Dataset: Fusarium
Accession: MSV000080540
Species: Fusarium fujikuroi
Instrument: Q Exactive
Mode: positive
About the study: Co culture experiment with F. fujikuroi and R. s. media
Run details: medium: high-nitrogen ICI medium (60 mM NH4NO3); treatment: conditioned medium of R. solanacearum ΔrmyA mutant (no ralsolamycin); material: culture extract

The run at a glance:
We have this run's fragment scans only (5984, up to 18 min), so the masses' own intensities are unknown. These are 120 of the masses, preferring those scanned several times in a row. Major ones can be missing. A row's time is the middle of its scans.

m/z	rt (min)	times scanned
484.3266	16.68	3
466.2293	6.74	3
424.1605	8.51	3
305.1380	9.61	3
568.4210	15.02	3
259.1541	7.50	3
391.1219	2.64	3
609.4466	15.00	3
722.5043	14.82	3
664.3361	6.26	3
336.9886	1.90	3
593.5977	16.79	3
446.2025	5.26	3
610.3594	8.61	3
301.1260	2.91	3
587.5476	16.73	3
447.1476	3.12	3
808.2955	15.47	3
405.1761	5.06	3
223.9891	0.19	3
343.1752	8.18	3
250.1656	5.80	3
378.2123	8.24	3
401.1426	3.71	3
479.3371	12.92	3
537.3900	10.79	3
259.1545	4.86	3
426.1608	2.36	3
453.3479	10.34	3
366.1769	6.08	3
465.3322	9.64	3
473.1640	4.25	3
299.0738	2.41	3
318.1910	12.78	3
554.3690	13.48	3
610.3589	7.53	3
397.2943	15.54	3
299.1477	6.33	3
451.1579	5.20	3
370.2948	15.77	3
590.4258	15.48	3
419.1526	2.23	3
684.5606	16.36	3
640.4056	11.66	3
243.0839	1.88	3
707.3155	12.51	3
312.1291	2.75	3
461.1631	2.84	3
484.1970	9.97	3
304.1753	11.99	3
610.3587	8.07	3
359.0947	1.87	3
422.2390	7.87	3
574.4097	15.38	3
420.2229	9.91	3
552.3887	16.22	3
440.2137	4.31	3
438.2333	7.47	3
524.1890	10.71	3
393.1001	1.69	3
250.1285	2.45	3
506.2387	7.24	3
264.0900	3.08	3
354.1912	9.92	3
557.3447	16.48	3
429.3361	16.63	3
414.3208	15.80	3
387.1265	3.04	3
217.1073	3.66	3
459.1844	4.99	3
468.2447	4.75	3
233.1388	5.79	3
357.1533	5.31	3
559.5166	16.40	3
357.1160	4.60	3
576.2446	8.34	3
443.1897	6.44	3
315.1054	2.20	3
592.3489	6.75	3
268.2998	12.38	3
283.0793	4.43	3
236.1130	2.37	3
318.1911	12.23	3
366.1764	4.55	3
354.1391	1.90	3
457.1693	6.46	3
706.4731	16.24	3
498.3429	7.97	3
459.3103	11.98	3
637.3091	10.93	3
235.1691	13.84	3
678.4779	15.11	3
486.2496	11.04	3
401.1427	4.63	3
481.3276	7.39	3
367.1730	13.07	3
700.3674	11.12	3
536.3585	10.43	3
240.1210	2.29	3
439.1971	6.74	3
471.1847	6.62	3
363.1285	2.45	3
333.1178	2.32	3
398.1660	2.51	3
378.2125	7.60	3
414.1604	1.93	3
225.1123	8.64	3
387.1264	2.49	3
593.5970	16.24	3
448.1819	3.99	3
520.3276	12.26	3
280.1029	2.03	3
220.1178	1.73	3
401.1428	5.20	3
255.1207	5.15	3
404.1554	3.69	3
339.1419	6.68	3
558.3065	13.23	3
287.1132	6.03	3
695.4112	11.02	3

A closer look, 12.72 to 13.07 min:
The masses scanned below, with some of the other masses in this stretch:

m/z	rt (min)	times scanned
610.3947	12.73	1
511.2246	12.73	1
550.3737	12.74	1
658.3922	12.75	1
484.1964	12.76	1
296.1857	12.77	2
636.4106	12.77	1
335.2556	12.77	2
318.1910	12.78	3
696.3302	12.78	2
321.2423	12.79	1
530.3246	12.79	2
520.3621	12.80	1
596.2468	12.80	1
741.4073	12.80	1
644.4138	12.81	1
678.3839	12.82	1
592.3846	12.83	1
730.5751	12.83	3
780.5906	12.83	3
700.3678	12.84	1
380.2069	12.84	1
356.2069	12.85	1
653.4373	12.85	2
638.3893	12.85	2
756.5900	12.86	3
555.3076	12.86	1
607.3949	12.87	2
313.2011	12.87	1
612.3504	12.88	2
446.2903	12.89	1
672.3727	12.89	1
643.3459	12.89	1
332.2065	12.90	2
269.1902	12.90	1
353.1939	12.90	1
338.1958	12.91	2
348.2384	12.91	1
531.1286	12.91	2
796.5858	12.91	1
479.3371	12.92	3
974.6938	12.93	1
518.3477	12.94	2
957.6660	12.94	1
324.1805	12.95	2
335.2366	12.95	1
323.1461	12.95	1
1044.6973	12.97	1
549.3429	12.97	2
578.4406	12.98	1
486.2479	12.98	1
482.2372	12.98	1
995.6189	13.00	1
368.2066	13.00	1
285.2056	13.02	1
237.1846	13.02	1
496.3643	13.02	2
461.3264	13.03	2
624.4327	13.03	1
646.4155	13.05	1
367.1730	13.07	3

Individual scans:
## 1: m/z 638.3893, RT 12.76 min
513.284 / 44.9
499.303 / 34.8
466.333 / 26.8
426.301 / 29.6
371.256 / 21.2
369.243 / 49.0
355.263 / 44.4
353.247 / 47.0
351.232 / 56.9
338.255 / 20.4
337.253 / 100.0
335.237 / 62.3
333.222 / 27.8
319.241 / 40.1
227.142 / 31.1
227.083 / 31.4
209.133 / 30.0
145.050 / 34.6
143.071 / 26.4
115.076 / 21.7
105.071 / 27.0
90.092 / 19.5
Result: Low-mass fragments fit 105.071 C8H9+, 90.092 C4H12NO+. Formula: undetermined. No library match.

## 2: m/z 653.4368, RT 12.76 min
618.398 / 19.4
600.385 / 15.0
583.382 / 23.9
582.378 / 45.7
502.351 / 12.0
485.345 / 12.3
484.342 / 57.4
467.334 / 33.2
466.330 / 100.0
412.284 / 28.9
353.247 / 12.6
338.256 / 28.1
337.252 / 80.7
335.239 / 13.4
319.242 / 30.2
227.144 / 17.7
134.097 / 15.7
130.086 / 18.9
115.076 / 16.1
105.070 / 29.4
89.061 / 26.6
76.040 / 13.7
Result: Tentative composition C35H61N2O9+. Another ion of the same compound would help confirm this.
Peaks: 484.342 C27H48O7+• | 466.330 C27H46O6+• | 412.284 C23H40O6+• | 337.252 C24H33O+ | 335.239 C24H31O+ | 319.242 C24H31+ | 227.144 C16H19O+ | 134.097 C9H12N+ | 130.086 C6H12NO2+ | 115.076 C6H11O2+ | 105.070 C8H9+ | 76.040 C2H6NO2+

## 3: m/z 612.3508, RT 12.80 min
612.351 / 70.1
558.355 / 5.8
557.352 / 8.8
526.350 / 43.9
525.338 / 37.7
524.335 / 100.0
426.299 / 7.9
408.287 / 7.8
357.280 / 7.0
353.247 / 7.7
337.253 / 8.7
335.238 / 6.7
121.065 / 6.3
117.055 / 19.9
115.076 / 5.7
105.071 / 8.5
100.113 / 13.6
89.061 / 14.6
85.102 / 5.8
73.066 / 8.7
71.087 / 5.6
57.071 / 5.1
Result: Low-mass fragments fit 117.055 C5H9O3+, 105.071 C8H9+, 100.113 C6H14N+, 89.061 C4H9O2+, 85.102 C6H13+, 73.066 C4H9O+, 71.087 C5H11+, 57.071 C4H9+. Formula: undetermined. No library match.

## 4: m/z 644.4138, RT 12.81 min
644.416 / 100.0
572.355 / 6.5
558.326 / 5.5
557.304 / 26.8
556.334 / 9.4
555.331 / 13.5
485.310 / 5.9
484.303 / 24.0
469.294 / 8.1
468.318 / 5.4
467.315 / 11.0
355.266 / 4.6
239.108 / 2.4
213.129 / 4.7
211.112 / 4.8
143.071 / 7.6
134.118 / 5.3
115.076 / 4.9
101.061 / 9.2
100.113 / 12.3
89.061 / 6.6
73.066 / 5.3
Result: Low-mass fragments fit 134.118 C6H16NO2+, 115.076 C6H11O2+, 101.061 C5H9O2+, 100.113 C6H14N+, 89.061 C4H9O2+, 73.066 C4H9O+. Formula: undetermined. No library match.

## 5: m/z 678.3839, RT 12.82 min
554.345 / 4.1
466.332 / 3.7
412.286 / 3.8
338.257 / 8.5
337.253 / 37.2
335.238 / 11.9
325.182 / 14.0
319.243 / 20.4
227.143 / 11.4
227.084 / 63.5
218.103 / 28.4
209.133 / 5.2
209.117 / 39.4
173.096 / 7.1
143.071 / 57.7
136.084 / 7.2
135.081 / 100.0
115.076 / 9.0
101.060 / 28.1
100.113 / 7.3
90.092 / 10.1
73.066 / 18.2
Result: Low-mass fragments fit 101.060 C5H9O2+, 100.113 C6H14N+, 90.092 C4H12NO+, 73.066 C4H9O+. Formula: undetermined. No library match.

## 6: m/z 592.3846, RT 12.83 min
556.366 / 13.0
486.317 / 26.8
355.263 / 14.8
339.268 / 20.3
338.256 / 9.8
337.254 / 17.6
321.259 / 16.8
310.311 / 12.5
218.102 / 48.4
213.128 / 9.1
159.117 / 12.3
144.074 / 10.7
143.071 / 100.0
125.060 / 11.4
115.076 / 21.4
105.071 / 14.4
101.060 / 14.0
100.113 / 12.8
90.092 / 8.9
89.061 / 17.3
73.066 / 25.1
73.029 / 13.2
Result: Ion C33H54NO8+, likely [M+H]+ of C33H53NO8; structure open. Likely class: Steroids and steroid derivatives. A better scan would help confirm this.
Peaks: 556.366 C33H50NO6+ (2 H2O lost) | 355.263 C24H35O2+ | 339.268 C24H35O+ | 338.256 C16H36NO6+ | 337.254 C24H33O+ | 321.259 C24H33+ | 310.311 C20H40NO+ | 218.102 C9H16NO5+ | 213.128 C15H17O+ | 159.117 C12H15+ | 125.060 C7H9O2+ | 115.076 C6H11O2+ | 105.071 C8H9+ | 101.060 C5H9O2+ | 100.113 C6H14N+ | 90.092 C4H12NO+ | 73.066 C4H9O+ | 73.029 C3H5O2+

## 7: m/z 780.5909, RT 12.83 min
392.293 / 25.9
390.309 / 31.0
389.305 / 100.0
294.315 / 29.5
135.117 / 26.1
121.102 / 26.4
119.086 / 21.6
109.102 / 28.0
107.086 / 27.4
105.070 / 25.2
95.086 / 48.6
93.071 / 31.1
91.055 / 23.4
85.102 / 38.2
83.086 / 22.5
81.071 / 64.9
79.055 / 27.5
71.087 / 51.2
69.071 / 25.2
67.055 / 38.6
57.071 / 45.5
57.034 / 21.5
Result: Composition C45H83NO7P+; not identified further. Likely class: Glycerophospholipids.
Peaks: 392.293 C20H43NO4P+ | 389.305 C25H41O3+ | 294.315 C20H40N+ | 135.117 C10H15+ | 121.102 C9H13+ | 119.086 C9H11+ | 109.102 C8H13+ | 107.086 C8H11+ | 105.070 C8H9+ | 95.086 C7H11+ | 93.071 C7H9+ | 91.055 C7H7+ | 85.102 C6H13+ | 83.086 C6H11+ | 81.071 C6H9+ | 79.055 C6H7+ | 71.087 C5H11+ | 69.071 C5H9+ | 67.055 C5H7+ | 57.071 C4H9+ | 57.034 C3H5O+

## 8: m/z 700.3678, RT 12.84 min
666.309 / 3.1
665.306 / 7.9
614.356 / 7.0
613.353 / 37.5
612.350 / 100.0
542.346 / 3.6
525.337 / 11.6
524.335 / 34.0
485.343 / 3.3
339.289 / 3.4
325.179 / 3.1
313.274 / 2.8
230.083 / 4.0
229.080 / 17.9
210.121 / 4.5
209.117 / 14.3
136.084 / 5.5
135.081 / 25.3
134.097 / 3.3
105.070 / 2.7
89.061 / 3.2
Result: Tentative composition C36H55NNaO11+.

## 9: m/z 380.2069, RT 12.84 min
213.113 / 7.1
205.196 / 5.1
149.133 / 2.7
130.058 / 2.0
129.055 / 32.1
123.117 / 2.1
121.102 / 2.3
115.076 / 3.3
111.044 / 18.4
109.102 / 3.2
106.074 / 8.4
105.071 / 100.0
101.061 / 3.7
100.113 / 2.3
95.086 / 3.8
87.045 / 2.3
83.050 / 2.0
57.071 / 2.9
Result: Ion C20H30NO6+, likely [M+NH4]+ of C20H26O6; structure open.
Peaks: 213.113 C11H17O4+ | 205.196 C15H25+ | 129.055 C6H9O3+ | 111.044 C6H7O2+ | 105.071 C8H9+

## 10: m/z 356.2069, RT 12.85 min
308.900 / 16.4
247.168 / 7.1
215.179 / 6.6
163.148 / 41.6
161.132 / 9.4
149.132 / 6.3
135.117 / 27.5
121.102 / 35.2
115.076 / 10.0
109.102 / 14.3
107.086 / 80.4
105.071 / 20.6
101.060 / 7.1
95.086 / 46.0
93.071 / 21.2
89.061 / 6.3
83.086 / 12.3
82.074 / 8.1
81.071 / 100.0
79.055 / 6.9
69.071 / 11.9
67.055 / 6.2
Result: Ion C18H30NO6+, likely [M+NH4]+ of C18H26O6; structure open.
Peaks: 163.148 C12H19+ | 161.132 C12H17+ | 149.132 C11H17+ | 135.117 C10H15+ | 121.102 C9H13+ | 115.076 C6H11O2+ | 109.102 C8H13+ | 107.086 C8H11+ | 105.071 C8H9+ | 101.060 C5H9O2+ | 95.086 C7H11+ | 93.071 C7H9+ | 89.061 C4H9O2+ | 83.086 C6H11+ | 81.071 C6H9+ | 79.055 C6H7+ | 69.071 C5H9+ | 67.055 C5H7+

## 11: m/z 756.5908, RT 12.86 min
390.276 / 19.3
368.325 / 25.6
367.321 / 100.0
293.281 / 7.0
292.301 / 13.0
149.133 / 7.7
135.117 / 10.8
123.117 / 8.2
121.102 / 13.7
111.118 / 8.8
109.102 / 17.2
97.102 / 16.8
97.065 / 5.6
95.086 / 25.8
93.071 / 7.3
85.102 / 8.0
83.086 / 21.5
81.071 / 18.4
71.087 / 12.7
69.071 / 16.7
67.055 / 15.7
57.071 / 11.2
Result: Ion C43H83NO7P+, likely [M+H]+ of C43H82NO7P; structure open. Likely class: Glycerophospholipids.
Peaks: 390.276 C20H41NO4P+ | 367.321 C23H43O3+ | 292.301 C20H38N+ | 149.133 C11H17+ | 135.117 C10H15+ | 123.117 C9H15+ | 121.102 C9H13+ | 111.118 C8H15+ | 109.102 C8H13+ | 97.102 C7H13+ | 97.065 C6H9O+ | 95.086 C7H11+ | 93.071 C7H9+ | 85.102 C6H13+ | 83.086 C6H11+ | 81.071 C6H9+ | 71.087 C5H11+ | 69.071 C5H9+ | 67.055 C5H7+ | 57.071 C4H9+

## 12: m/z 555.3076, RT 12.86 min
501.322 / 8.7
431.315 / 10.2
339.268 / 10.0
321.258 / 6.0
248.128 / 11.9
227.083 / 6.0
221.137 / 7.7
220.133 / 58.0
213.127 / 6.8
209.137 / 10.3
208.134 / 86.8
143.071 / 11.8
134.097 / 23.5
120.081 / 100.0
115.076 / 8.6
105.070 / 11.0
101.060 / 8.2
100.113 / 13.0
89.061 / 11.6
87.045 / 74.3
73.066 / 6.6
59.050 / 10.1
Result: Low-mass fragments fit 134.097 C9H12N+, 120.081 C8H10N+, 105.070 C8H9+, 101.060 C5H9O2+, 100.113 C6H14N+, 89.061 C4H9O2+, 87.045 C4H7O2+, 73.066 C4H9O+, 59.050 C3H7O+. Formula: undetermined. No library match.

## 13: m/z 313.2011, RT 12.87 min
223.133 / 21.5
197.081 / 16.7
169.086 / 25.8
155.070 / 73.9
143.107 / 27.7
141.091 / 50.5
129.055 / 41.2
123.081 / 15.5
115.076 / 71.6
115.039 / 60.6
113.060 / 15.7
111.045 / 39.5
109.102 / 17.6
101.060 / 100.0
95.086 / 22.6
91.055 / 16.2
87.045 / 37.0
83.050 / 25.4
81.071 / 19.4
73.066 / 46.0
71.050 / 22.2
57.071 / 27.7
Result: Tentative composition C17H29O5+. The call may need more than this one scan.
Peaks: 223.133 C13H19O3+ (C4H10O2 lost) | 197.081 C10H13O4+ | 169.086 C9H13O3+ | 155.070 C8H11O3+ | 143.107 C8H15O2+ | 141.091 C8H13O2+ | 129.055 C6H9O3+ | 123.081 C8H11O+ | 115.076 C6H11O2+ | 115.039 C5H7O3+ | 113.060 C6H9O2+ | 111.045 C6H7O2+ | 109.102 C8H13+ | 101.060 C5H9O2+ | 95.086 C7H11+ | 91.055 C7H7+ | 87.045 C4H7O2+ | 83.050 C5H7O+ | 81.071 C6H9+ | 73.066 C4H9O+ | 71.050 C4H7O+ | 57.071 C4H9+

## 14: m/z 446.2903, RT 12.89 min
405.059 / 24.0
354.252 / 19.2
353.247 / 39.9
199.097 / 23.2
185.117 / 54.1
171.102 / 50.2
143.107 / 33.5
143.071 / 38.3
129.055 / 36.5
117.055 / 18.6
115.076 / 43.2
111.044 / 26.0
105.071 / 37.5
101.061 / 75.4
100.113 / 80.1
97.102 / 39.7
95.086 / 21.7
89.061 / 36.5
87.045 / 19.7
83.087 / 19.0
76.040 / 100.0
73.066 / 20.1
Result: Tentative composition C26H40NO5+. Likely class: Steroids and steroid derivatives.
Peaks: 353.247 C24H33O2+ (C2H7NO3 lost) | 199.097 C10H15O4+ | 185.117 C10H17O3+ | 171.102 C9H15O3+ | 143.107 C8H15O2+ | 129.055 C6H9O3+ | 117.055 C5H9O3+ | 115.076 C6H11O2+ | 111.044 C6H7O2+ | 105.071 C8H9+ | 101.061 C5H9O2+ | 100.113 C6H14N+ | 97.102 C7H13+ | 95.086 C7H11+ | 87.045 C4H7O2+ | 83.087 C6H11+ | 76.040 C2H6NO2+ | 73.066 C4H9O+

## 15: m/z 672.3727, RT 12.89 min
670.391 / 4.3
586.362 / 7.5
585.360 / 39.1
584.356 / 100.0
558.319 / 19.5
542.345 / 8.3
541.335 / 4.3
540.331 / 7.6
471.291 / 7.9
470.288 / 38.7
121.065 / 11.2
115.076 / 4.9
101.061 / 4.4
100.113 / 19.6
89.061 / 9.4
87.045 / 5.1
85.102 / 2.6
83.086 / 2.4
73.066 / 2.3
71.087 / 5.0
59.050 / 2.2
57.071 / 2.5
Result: Low-mass fragments fit 100.113 C6H14N+, 89.061 C4H9O2+, 87.045 C4H7O2+. Formula: undetermined. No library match.

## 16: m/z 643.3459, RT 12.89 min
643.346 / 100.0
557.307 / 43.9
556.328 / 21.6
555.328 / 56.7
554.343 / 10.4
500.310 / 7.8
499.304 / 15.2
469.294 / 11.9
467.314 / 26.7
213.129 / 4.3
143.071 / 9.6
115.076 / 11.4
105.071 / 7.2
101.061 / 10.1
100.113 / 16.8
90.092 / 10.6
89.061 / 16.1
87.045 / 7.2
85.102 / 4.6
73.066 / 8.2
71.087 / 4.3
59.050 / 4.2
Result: Tentative composition C32H47N6O8+. The call may need more than this one scan.
Peaks: 643.346 C32H47N6O8+ (precursor) | 556.328 C30H44N4O6+• | 500.310 C23H42N5O7+ | 467.314 C26H39N6O2+ | 213.129 C15H17O+ | 115.076 C6H11O2+ | 105.071 C8H9+ | 101.061 C5H9O2+ | 100.113 C6H14N+ | 90.092 C4H12NO+ | 87.045 C4H7O2+ | 85.102 C6H13+ | 73.066 C4H9O+ | 71.087 C5H11+

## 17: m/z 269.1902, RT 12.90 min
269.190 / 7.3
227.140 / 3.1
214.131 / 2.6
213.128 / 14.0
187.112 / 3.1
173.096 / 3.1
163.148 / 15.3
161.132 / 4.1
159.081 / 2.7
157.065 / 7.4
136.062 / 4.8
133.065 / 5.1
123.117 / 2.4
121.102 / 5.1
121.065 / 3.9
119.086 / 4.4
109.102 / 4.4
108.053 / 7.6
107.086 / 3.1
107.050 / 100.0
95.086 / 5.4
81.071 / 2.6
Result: Composition C19H25O+; not identified further.
Peaks: 269.190 C19H25O+ (precursor) | 213.128 C15H17O+ (C4H8 lost) | 163.148 C12H19+ | 161.132 C12H17+ | 157.065 C11H9O+ | 133.065 C9H9O+ | 121.102 C9H13+ | 119.086 C9H11+ | 109.102 C8H13+ | 107.050 C7H7O+ | 95.086 C7H11+

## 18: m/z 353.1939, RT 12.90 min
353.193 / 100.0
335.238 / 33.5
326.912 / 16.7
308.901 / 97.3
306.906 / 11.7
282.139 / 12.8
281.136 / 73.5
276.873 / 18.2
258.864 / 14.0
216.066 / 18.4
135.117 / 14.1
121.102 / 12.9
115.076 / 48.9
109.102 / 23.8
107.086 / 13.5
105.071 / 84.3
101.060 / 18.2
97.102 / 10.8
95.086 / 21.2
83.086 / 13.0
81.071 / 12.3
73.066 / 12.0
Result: Tentative composition C17H30NaO6+. Another ion of the same compound would help confirm this.
Peaks: 353.193 C17H30NaO6+ (precursor) | 281.136 C13H22NaO5+ (C4H8O lost) | 135.117 C10H15+ | 121.102 C9H13+ | 115.076 C6H11O2+ | 109.102 C8H13+ | 107.086 C8H11+ | 105.071 C8H9+ | 101.060 C5H9O2+ | 97.102 C7H13+ | 95.086 C7H11+ | 83.086 C6H11+ | 81.071 C6H9+ | 73.066 C4H9O+

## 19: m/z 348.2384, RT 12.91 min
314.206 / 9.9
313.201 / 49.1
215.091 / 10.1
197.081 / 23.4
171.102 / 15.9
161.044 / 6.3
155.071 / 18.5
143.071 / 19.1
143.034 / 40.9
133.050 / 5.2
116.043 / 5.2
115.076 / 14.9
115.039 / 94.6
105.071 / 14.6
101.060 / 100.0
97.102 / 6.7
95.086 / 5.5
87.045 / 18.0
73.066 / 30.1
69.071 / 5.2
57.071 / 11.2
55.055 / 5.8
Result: Tentative composition C17H34NO6+.
Peaks: 313.201 C17H29O5+ (H2O + NH3 lost) | 171.102 C9H15O3+ | 161.044 C6H9O5+ | 155.071 C8H11O3+ | 143.034 C6H7O4+ | 133.050 C5H9O4+ | 115.076 C6H11O2+ | 115.039 C5H7O3+ | 105.071 C8H9+ | 101.060 C5H9O2+ | 97.102 C7H13+ | 95.086 C7H11+ | 87.045 C4H7O2+ | 73.066 C4H9O+ | 69.071 C5H9+ | 57.071 C4H9+ | 55.055 C4H7+

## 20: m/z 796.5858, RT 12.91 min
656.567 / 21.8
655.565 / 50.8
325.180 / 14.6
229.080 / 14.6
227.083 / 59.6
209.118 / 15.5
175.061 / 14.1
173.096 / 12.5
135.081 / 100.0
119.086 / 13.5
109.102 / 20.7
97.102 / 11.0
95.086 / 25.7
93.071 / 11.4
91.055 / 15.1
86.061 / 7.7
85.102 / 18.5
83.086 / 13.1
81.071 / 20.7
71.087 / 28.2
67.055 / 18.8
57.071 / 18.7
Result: PE 40:4, C45H82NO8P, [M+H]+; phosphatidylethanolamine by its class-specific fragments.
Peaks: 655.565 C43H75O4+ | 227.083 C11H16O3P+ | 209.118 C12H17O3+ | 175.061 C7H11O5+ | 173.096 C12H13O+ | 135.081 C9H11O+ | 119.086 C9H11+ | 109.102 C8H13+ | 97.102 C7H13+ | 95.086 C7H11+ | 93.071 C7H9+ | 91.055 C7H7+ | 86.061 C4H8NO+ | 85.102 C6H13+ | 83.086 C6H11+ | 81.071 C6H9+ | 71.087 C5H11+ | 67.055 C5H7+ | 57.071 C4H9+

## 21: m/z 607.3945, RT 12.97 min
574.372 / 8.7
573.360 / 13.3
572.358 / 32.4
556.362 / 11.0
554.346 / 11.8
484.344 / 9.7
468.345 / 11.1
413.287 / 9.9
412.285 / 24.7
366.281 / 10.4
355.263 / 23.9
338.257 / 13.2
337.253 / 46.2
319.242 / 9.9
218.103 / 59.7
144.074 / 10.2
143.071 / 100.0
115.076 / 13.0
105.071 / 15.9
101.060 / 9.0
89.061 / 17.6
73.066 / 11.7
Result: Tentative composition C33H55N2O8+.
Peaks: 572.358 C33H50NO7+ (H2O + NH3 lost) | 554.346 C33H48NO6+ (2 H2O + NH3 lost) | 484.344 C30H46NO4+ | 412.285 C26H38NO3+ | 366.281 C25H36NO+ | 355.263 C24H35O2+ | 337.253 C24H33O+ | 319.242 C24H31+ | 218.103 C9H16NO5+ | 115.076 C6H11O2+ | 105.071 C8H9+ | 101.060 C5H9O2+ | 73.066 C4H9O+

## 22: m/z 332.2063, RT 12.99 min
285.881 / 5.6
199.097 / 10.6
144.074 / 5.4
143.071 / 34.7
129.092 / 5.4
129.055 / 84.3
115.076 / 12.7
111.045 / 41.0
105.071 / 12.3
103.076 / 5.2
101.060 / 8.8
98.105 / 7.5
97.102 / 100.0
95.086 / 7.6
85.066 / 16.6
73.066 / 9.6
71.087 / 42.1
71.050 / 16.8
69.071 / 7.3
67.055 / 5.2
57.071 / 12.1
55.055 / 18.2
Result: Ion C16H30NO6+, likely [M+NH4]+ of C16H26O6; structure open.
Peaks: 199.097 C10H15O4+ | 129.092 C7H13O2+ | 129.055 C6H9O3+ | 115.076 C6H11O2+ | 111.045 C6H7O2+ | 105.071 C8H9+ | 103.076 C5H11O2+ | 101.060 C5H9O2+ | 97.102 C7H13+ | 95.086 C7H11+ | 85.066 C5H9O+ | 73.066 C4H9O+ | 71.087 C5H11+ | 71.050 C4H7O+ | 69.071 C5H9+ | 67.055 C5H7+ | 57.071 C4H9+ | 55.055 C4H7+

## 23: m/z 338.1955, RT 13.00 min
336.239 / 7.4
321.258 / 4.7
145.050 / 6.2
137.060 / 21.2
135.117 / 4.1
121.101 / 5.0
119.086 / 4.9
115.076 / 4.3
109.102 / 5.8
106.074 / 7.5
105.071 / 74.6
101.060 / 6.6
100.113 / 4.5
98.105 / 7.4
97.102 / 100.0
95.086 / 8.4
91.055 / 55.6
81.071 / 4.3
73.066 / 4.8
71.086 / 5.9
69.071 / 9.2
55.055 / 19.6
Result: Composition C18H28NO5+; not identified further.
Peaks: 145.050 C6H9O4+ | 137.060 C8H9O2+ | 135.117 C10H15+ | 121.101 C9H13+ | 119.086 C9H11+ | 115.076 C6H11O2+ | 109.102 C8H13+ | 105.071 C8H9+ | 101.060 C5H9O2+ | 100.113 C6H14N+ | 97.102 C7H13+ | 95.086 C7H11+ | 91.055 C7H7+ | 81.071 C6H9+ | 73.066 C4H9O+ | 71.086 C5H11+ | 69.071 C5H9+ | 55.055 C4H7+

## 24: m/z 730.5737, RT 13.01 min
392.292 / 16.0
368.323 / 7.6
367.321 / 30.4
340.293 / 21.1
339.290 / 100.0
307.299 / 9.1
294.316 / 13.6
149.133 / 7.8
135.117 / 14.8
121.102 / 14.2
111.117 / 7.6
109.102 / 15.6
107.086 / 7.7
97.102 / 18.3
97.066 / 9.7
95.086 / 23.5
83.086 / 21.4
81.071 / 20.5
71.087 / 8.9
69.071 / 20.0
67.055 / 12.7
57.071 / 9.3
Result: Composition C41H81NO7P+; not identified further. Likely class: Glycerophospholipids.
Peaks: 392.292 C20H43NO4P+ | 367.321 C23H43O3+ | 339.290 C21H39O3+ | 307.299 C21H39O+ | 294.316 C20H40N+ | 149.133 C11H17+ | 135.117 C10H15+ | 121.102 C9H13+ | 111.117 C8H15+ | 109.102 C8H13+ | 107.086 C8H11+ | 97.102 C7H13+ | 97.066 C6H9O+ | 95.086 C7H11+ | 83.086 C6H11+ | 81.071 C6H9+ | 71.087 C5H11+ | 69.071 C5H9+ | 67.055 C5H7+ | 57.071 C4H9+

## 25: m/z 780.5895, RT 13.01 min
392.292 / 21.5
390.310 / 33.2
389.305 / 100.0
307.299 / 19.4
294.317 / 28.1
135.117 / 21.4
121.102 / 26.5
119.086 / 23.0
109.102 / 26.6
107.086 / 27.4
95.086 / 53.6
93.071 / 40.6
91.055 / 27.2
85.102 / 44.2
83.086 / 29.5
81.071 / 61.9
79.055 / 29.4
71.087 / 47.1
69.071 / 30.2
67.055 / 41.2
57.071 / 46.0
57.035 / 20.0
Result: Composition C45H83NO7P+; not identified further. Likely class: Glycerophospholipids.
Peaks: 392.292 C20H43NO4P+ | 389.305 C25H41O3+ | 307.299 C21H39O+ | 294.317 C20H40N+ | 135.117 C10H15+ | 121.102 C9H13+ | 119.086 C9H11+ | 109.102 C8H13+ | 107.086 C8H11+ | 95.086 C7H11+ | 93.071 C7H9+ | 91.055 C7H7+ | 85.102 C6H13+ | 83.086 C6H11+ | 81.071 C6H9+ | 79.055 C6H7+ | 71.087 C5H11+ | 69.071 C5H9+ | 67.055 C5H7+ | 57.071 C4H9+ | 57.035 C3H5O+

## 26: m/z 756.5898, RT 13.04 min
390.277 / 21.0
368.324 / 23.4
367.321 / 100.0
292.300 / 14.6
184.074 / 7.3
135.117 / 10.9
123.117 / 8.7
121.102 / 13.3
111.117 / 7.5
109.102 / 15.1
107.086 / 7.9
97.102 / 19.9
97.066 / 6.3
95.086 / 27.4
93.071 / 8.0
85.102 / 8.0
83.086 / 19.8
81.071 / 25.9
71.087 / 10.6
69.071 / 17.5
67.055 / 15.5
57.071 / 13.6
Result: Ion C43H83NO7P+, likely [M+H]+ of C43H82NO7P; structure open. Likely class: Glycerophospholipids.
Peaks: 390.277 C20H41NO4P+ | 367.321 C23H43O3+ | 292.300 C20H38N+ | 184.074 C5H15NO4P+ | 135.117 C10H15+ | 123.117 C9H15+ | 121.102 C9H13+ | 111.117 C8H15+ | 109.102 C8H13+ | 107.086 C8H11+ | 97.102 C7H13+ | 97.066 C6H9O+ | 95.086 C7H11+ | 93.071 C7H9+ | 85.102 C6H13+ | 83.086 C6H11+ | 81.071 C6H9+ | 71.087 C5H11+ | 69.071 C5H9+ | 67.055 C5H7+ | 57.071 C4H9+

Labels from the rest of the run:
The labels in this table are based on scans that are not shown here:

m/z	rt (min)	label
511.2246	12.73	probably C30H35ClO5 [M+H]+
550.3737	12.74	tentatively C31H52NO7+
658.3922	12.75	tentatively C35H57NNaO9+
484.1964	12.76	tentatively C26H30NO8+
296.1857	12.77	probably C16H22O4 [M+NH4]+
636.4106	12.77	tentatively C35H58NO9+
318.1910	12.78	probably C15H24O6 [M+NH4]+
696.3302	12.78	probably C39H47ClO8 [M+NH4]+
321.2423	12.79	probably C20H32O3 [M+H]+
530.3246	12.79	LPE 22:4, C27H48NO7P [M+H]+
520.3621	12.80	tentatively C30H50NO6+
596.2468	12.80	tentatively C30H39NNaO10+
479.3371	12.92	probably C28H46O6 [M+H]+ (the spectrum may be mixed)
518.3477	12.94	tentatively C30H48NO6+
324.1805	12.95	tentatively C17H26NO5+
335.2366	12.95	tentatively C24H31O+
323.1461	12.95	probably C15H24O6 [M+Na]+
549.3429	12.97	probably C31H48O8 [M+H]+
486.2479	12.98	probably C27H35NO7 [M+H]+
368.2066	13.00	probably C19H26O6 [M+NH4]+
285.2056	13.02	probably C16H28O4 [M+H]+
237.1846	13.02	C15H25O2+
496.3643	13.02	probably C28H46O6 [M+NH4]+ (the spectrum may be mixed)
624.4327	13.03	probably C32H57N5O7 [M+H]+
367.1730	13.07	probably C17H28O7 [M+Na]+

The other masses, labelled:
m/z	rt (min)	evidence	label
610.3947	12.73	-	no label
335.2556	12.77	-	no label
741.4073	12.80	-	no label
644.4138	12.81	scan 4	no label
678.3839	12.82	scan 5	no label
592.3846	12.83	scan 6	probably C33H53NO8 [M+H]+
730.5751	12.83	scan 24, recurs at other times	C41H81NO7P+ (perhaps background, or a peak's tail)
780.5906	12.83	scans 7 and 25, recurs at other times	C45H83NO7P+ (perhaps background, or a peak's tail)
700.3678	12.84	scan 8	tentatively C36H55NNaO11+
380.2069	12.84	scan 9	probably C20H26O6 [M+NH4]+
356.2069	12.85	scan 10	probably C18H26O6 [M+NH4]+
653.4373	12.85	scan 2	tentatively C35H61N2O9+
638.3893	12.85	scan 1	no label
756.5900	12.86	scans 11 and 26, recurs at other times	probably C43H82NO7P [M+H]+ (perhaps background, or a peak's tail)
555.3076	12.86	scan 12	no label
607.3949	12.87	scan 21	tentatively C33H55N2O8+
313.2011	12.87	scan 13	tentatively C17H29O5+
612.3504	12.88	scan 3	no label
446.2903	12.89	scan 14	tentatively C26H40NO5+
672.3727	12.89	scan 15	no label
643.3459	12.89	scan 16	tentatively C32H47N6O8+
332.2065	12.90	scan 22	probably C16H26O6 [M+NH4]+
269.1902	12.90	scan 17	C19H25O+
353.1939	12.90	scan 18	tentatively C17H30NaO6+
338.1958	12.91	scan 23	C18H28NO5+
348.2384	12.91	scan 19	tentatively C17H34NO6+
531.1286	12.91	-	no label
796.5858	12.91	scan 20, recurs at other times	PE 40:4, C45H82NO8P [M+H]+ (perhaps background, or a peak's tail)
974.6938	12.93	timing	probably [2M+NH4]+ of the molecule that gives 479.3371 (C28H46O6)
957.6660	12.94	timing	probably [2M+H]+ of the molecule that gives 479.3371 (C28H46O6)
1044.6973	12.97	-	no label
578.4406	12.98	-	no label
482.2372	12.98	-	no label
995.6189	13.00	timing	probably [2M+K]+ of the molecule that gives 479.3371 (C28H46O6)
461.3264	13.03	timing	probably [M+H-H2O]+ of the molecule that gives 496.3643 (C28H46O6)
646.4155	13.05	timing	probably [M+Na]+ of the molecule that gives 624.4327 (C32H57N5O7)

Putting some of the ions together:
- At 12.92 min, 4 masses probably come from one molecule, C28H46O6: 479.3371 [M+H]+, 957.6660 [2M+H]+, 974.6938 [2M+NH4]+ and 995.6189 [2M+K]+.
- At 13.02 min, 2 masses probably come from one molecule, C28H46O6: 496.3643 [M+NH4]+ and 461.3264 [M+H-H2O]+.
- At 13.03 min, 2 masses probably come from one molecule, C32H57N5O7: 624.4327 [M+H]+ and 646.4155 [M+Na]+.